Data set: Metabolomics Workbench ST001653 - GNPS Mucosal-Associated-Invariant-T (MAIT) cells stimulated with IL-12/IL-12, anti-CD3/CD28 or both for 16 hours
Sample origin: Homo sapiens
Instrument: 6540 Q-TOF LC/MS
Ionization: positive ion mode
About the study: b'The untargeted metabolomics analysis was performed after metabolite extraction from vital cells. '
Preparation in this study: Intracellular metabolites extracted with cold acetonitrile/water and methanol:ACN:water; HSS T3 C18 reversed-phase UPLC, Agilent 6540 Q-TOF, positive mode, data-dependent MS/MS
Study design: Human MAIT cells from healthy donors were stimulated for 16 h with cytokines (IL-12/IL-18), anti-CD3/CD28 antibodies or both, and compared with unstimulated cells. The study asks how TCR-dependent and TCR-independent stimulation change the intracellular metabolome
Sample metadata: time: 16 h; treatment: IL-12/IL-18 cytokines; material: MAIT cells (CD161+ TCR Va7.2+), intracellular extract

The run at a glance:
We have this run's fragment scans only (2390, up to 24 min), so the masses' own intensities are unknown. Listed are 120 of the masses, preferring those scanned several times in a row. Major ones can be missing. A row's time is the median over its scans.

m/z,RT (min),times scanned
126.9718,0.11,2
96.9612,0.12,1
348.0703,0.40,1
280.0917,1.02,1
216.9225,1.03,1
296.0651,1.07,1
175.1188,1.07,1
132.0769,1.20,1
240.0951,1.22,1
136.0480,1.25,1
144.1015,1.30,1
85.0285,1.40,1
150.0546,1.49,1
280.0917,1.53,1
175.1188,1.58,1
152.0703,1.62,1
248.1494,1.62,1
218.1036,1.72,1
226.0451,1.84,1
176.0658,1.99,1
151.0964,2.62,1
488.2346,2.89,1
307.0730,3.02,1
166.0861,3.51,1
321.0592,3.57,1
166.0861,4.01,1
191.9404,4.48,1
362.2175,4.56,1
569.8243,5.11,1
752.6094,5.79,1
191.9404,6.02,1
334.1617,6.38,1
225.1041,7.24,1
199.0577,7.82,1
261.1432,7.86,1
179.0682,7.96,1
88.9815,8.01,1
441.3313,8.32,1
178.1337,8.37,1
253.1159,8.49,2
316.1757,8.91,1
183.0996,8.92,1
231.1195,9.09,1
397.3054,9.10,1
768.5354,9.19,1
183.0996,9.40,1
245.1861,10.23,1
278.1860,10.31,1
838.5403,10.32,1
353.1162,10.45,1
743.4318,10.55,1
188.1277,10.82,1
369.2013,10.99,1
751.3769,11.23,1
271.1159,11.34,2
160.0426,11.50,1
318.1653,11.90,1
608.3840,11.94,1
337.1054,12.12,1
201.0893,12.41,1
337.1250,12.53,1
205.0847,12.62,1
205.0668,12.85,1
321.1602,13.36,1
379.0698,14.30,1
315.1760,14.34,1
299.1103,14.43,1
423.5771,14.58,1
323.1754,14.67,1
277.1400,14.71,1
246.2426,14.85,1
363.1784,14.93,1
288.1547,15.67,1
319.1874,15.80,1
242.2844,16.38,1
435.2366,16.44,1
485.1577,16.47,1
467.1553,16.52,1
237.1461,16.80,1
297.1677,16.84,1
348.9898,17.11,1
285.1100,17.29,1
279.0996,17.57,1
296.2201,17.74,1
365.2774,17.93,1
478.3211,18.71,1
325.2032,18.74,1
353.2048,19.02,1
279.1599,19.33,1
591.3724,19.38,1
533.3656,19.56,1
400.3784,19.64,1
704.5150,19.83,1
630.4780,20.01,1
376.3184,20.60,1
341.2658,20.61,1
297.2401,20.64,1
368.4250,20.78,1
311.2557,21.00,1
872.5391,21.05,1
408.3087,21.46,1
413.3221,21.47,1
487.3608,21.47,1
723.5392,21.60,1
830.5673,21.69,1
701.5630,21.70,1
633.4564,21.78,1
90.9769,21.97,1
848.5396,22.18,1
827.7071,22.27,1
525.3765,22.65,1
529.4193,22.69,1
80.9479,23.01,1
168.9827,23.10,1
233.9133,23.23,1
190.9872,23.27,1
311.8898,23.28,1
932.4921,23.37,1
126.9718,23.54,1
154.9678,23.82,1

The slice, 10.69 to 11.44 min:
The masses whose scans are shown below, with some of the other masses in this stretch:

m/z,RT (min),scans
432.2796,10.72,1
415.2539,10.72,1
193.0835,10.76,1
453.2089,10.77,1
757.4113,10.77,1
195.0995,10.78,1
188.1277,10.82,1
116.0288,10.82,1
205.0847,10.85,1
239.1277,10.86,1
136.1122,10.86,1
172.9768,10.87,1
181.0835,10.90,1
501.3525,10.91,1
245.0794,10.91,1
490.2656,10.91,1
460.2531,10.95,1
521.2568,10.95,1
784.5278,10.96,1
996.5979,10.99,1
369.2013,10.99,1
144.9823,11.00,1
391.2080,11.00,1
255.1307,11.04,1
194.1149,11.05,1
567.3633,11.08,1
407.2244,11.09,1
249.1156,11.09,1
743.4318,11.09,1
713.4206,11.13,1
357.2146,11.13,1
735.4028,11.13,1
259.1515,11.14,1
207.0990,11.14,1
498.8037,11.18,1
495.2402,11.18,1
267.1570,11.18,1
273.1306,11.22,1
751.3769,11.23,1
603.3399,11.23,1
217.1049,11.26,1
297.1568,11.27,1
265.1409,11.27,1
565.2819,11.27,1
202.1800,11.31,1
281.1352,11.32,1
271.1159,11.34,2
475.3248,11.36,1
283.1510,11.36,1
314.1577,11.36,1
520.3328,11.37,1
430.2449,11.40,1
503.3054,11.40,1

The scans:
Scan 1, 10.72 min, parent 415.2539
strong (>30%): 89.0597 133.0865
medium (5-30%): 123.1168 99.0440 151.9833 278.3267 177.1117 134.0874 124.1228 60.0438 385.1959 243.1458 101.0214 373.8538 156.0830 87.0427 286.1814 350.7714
Likely Nonaethylene glycol, OCCOCCOCCOCCOCCOCCOCCOCCOCCO (C18H38O10, [M+H]+).
Ranked candidates for C18H38O10 [M+H]+:
  Nonaethylene glycol, OCCOCCOCCOCCOCCOCCOCCOCCOCCO 83%
  other 17%
Peak assignments:
  89.0597: C4H9O2+ (piece *CCOCCO)
  99.0440: C5H7O2+
  123.1168: C9H15+
  133.0865: C6H13O3+ (piece *CCOCCOCCO)
  177.1117: C8H17O4+ (piece *CCOCCOCCOCCO)

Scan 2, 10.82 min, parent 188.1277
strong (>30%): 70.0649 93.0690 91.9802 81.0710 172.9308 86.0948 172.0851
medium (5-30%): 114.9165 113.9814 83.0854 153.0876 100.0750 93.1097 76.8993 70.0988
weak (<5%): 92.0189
Likely formula C9H17NO3 ([M+H]+, ion C9H18NO3+).

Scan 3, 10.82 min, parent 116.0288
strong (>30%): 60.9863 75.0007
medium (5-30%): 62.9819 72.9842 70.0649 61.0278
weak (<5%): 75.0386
Unassigned.

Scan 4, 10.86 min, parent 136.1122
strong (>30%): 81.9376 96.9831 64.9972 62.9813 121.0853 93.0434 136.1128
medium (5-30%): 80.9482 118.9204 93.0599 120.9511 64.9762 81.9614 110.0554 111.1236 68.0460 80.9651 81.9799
Tentative composition C9H14N+. Some main peaks are unassigned, so the spectrum may be mixed.

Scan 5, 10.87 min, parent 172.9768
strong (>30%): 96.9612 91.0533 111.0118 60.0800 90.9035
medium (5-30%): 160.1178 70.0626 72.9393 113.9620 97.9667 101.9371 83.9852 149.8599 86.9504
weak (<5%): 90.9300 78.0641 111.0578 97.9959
No annotation.

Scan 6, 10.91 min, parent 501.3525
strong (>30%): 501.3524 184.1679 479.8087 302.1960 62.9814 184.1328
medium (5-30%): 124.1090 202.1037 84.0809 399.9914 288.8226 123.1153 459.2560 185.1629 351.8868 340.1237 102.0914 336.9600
Fragments with one fitting formula: 102.0914 C5H12NO+, 84.0809 C5H10N+. Possible markers: 84.0809 (lysine or pipecolate immonium).

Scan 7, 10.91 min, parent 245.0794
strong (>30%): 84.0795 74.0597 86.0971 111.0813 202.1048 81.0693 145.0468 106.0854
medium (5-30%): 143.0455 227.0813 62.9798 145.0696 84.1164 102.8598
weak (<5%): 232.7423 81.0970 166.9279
Fragments with one fitting formula: 111.0813 C7H11O+, 106.0854 C4H12NO2+, 86.0971 C5H12N+, 81.0693 C6H9+, 74.0597 C3H8NO+. Possible markers: 86.0971 (leucine or isoleucine immonium).

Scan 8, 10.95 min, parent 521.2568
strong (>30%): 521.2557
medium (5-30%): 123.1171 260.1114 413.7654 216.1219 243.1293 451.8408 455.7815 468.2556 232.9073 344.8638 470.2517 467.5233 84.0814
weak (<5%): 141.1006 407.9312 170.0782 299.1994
Fragments with one fitting formula: 123.1171 C9H15+, 84.0814 C5H10N+. Possible markers: 84.0814 (lysine or pipecolate immonium).

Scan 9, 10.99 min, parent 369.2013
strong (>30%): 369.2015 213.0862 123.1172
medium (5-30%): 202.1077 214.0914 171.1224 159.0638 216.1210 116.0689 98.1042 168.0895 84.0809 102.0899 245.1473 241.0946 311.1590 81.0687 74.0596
Fragments with one fitting formula: 123.1172 C9H15+, 84.0809 C5H10N+, 74.0596 C3H8NO+. Possible markers: 84.0809 (lysine or pipecolate immonium).

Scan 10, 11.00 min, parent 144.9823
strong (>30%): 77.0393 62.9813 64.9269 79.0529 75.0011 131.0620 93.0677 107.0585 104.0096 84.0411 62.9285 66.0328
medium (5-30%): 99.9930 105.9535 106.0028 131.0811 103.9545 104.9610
Likely inorganic or metal-containing ion. A better scan would help confirm this.

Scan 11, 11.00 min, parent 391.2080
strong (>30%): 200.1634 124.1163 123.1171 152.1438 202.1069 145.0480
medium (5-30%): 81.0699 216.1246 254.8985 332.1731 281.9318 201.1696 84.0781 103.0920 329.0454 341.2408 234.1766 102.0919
Fragments with one fitting formula: 152.1438 C10H18N+, 123.1171 C9H15+, 102.0919 C5H12NO+, 81.0699 C6H9+.

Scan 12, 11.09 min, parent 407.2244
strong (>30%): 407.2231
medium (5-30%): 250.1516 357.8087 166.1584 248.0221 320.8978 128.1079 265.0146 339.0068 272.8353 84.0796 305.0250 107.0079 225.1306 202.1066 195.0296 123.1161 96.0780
Fragments with one fitting formula: 166.1584 C11H20N+, 123.1161 C9H15+.

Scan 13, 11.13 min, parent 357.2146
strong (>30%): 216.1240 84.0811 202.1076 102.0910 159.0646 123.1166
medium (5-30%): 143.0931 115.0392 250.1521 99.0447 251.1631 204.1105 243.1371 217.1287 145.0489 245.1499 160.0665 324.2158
Fragments with one fitting formula: 123.1166 C9H15+, 115.0392 C5H7O3+, 99.0447 C5H7O2+, 84.0811 C5H10N+. Possible markers: 84.0811 (lysine or pipecolate immonium).

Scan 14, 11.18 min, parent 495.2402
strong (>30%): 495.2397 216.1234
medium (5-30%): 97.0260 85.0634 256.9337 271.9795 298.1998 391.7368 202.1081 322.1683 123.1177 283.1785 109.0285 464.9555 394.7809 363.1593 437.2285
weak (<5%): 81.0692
Fragments with one fitting formula: 109.0285 C6H5O2+, 81.0692 C6H9+.

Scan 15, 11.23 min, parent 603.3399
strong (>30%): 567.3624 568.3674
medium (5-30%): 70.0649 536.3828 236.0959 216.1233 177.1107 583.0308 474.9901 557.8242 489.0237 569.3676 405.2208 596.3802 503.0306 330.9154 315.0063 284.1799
Mass differences fit HCl to 567.3624. Fragments with one fitting formula: 70.0649 C4H8N+. Possible markers: 70.0649 (proline immonium).

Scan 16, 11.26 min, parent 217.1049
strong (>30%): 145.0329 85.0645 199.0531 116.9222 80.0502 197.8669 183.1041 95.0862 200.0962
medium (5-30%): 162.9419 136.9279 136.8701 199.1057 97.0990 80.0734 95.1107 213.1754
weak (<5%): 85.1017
Fragments with one fitting formula: 80.0502 C5H6N+.

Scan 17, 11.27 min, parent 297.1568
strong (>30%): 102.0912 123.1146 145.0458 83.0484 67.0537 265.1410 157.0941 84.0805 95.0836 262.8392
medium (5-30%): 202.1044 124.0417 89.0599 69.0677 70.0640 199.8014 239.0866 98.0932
Fragments with one fitting formula: 89.0599 C4H9O2+, 84.0805 C5H10N+, 67.0537 C5H7+. Possible markers: 89.0599 (polyethylene glycol unit), 84.0805 (lysine or pipecolate immonium).

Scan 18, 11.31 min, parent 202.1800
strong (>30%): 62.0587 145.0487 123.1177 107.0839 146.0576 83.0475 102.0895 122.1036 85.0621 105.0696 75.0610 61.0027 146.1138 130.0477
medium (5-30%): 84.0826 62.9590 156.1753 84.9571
Likely formula C11H23NO2 ([M+H]+, ion C11H24NO2+). Some main peaks are unassigned, so the spectrum may be mixed.

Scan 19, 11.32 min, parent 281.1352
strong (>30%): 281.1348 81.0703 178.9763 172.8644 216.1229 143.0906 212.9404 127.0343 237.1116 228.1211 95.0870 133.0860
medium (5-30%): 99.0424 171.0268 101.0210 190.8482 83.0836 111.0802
Fragments with one fitting formula: 133.0860 C6H13O3+, 81.0703 C6H9+. Possible markers: 133.0860 (polyethylene glycol unit).

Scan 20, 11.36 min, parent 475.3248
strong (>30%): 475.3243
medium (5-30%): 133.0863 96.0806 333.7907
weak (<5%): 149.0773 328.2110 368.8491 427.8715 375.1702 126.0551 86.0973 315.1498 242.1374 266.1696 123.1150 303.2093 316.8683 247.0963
Fragments with one fitting formula: 133.0863 C6H13O3+, 126.0551 C6H8NO2+, 96.0806 C6H10N+. Possible markers: 133.0863 (polyethylene glycol unit).

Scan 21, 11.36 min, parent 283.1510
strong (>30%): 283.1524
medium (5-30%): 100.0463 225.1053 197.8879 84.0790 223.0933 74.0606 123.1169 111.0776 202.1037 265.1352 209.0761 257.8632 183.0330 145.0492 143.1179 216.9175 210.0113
Fragments with one fitting formula: 143.1179 C7H15N2O+, 123.1169 C9H15+, 74.0606 C3H8NO+.

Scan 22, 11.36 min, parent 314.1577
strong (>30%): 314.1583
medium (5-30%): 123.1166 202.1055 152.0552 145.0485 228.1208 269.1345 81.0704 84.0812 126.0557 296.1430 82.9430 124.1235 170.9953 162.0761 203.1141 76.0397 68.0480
Fragments with one fitting formula: 123.1166 C9H15+, 84.0812 C5H10N+, 81.0704 C6H9+, 76.0397 C2H6NO2+. Possible markers: 84.0812 (lysine or pipecolate immonium).

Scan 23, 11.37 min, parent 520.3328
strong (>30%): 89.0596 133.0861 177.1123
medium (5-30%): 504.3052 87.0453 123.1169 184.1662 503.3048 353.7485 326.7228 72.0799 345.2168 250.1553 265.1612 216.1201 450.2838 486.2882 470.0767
Ion formula C22H50NO12+; adduct and structure open. Class: Organooxygen compounds.
Peak assignments:
  89.0596: C4H9O2+
  123.1169: C9H15+
  133.0861: C6H13O3+
  177.1123: C8H17O4+
  486.2882: C21H44NO11+
  503.3048: C22H47O12+ (NH3 lost)

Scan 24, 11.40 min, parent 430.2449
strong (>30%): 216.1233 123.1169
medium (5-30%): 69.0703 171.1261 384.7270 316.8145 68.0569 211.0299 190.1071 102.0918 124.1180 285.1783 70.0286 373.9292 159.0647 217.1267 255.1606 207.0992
Tentatively COC(=O)CCC(=O)OCCN1C(C)(C)CC(OC(=O)CCC(=O)OC)CC1(C)C (C21H35NO8, [M+H]+). A better scan would help confirm this.
Ranked candidates for C21H35NO8 [M+H]+:
  COC(=O)CCC(=O)OCCN1C(C)(C)CC(OC(=O)CCC(=O)OC)CC1(C)C 52%
  other 48%
Peak assignments:
  69.0703: C5H9+
  70.0286: C3H4NO+
  102.0918: C5H12NO+
  123.1169: C9H15+
  159.0647: C7H11O4+
  190.1071: C8H16NO4+
  216.1233: C10H18NO4+

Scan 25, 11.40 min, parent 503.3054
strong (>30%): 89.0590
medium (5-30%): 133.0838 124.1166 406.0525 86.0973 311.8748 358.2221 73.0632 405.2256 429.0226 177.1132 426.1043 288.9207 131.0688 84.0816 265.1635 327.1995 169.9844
Fragments with one fitting formula: 89.0590 C4H9O2+, 84.0816 C5H10N+. Possible markers: 89.0590 (polyethylene glycol unit).

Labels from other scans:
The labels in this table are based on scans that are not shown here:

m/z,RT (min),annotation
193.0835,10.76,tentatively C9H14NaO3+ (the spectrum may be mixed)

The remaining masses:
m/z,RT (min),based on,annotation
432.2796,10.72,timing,"probably [M+NH4]+ of the molecule that gives 415.2539 (likely Nonaethylene glycol), usually a lab contaminant"
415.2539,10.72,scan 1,"likely Nonaethylene glycol, C18H38O10 [M+H]+, usually a lab contaminant"
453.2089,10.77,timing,"probably [M+K]+ of the molecule that gives 415.2539 (likely Nonaethylene glycol), usually a lab contaminant"
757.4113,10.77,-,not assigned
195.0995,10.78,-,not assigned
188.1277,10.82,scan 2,probably C9H17NO3 [M+H]+
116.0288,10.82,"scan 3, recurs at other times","not assigned (perhaps background, or a peak's tail)"
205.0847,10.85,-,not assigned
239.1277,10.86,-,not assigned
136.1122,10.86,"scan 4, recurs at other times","tentatively C9H14N+ (the spectrum may be mixed) (perhaps background, or a peak's tail)"
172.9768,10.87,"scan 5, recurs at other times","not assigned (perhaps background, or a peak's tail)"
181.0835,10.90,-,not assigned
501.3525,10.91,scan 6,not assigned
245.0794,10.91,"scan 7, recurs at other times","not assigned (perhaps background, or a peak's tail)"
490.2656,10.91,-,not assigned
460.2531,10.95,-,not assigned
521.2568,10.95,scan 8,not assigned
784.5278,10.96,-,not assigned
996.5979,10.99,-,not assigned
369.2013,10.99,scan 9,not assigned
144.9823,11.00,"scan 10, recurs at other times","probably an inorganic or metal-containing ion (perhaps background, or a peak's tail)"
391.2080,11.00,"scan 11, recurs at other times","not assigned (perhaps background, or a peak's tail)"
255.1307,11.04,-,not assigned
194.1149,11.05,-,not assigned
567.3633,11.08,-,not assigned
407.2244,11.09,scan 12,not assigned
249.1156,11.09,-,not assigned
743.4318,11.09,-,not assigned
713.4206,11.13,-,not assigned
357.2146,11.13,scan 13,not assigned
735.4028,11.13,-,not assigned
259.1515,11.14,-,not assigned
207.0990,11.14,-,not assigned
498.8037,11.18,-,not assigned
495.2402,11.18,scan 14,not assigned
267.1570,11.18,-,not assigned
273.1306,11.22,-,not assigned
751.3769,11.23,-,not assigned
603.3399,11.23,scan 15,not assigned
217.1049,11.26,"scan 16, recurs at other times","not assigned (perhaps background, or a peak's tail)"
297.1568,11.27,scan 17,not assigned
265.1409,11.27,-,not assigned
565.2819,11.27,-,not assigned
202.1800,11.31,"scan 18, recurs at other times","probably C11H23NO2 [M+H]+ (the spectrum may be mixed) (perhaps background, or a peak's tail)"
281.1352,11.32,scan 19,not assigned
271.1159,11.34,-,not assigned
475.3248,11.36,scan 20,not assigned
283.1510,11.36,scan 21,not assigned
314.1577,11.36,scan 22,not assigned
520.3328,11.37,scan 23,"C22H50NO12+, in a PEG-type series, so probably a contaminant"
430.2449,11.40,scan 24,"tentatively COC(=O)CCC(=O)OCCN1C(C)(C)CC(OC(=O)CCC(=O)OC)CC1(C)C, C21H35NO8 [M+H]+, usually a lab contaminant"
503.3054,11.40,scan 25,not assigned

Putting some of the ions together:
- At 10.72 min, 3 masses probably come from one molecule, likely Nonaethylene glycol (C18H38O10), usually a lab contaminant: 415.2539 [M+H]+, 432.2796 [M+NH4]+ and 453.2089 [M+K]+.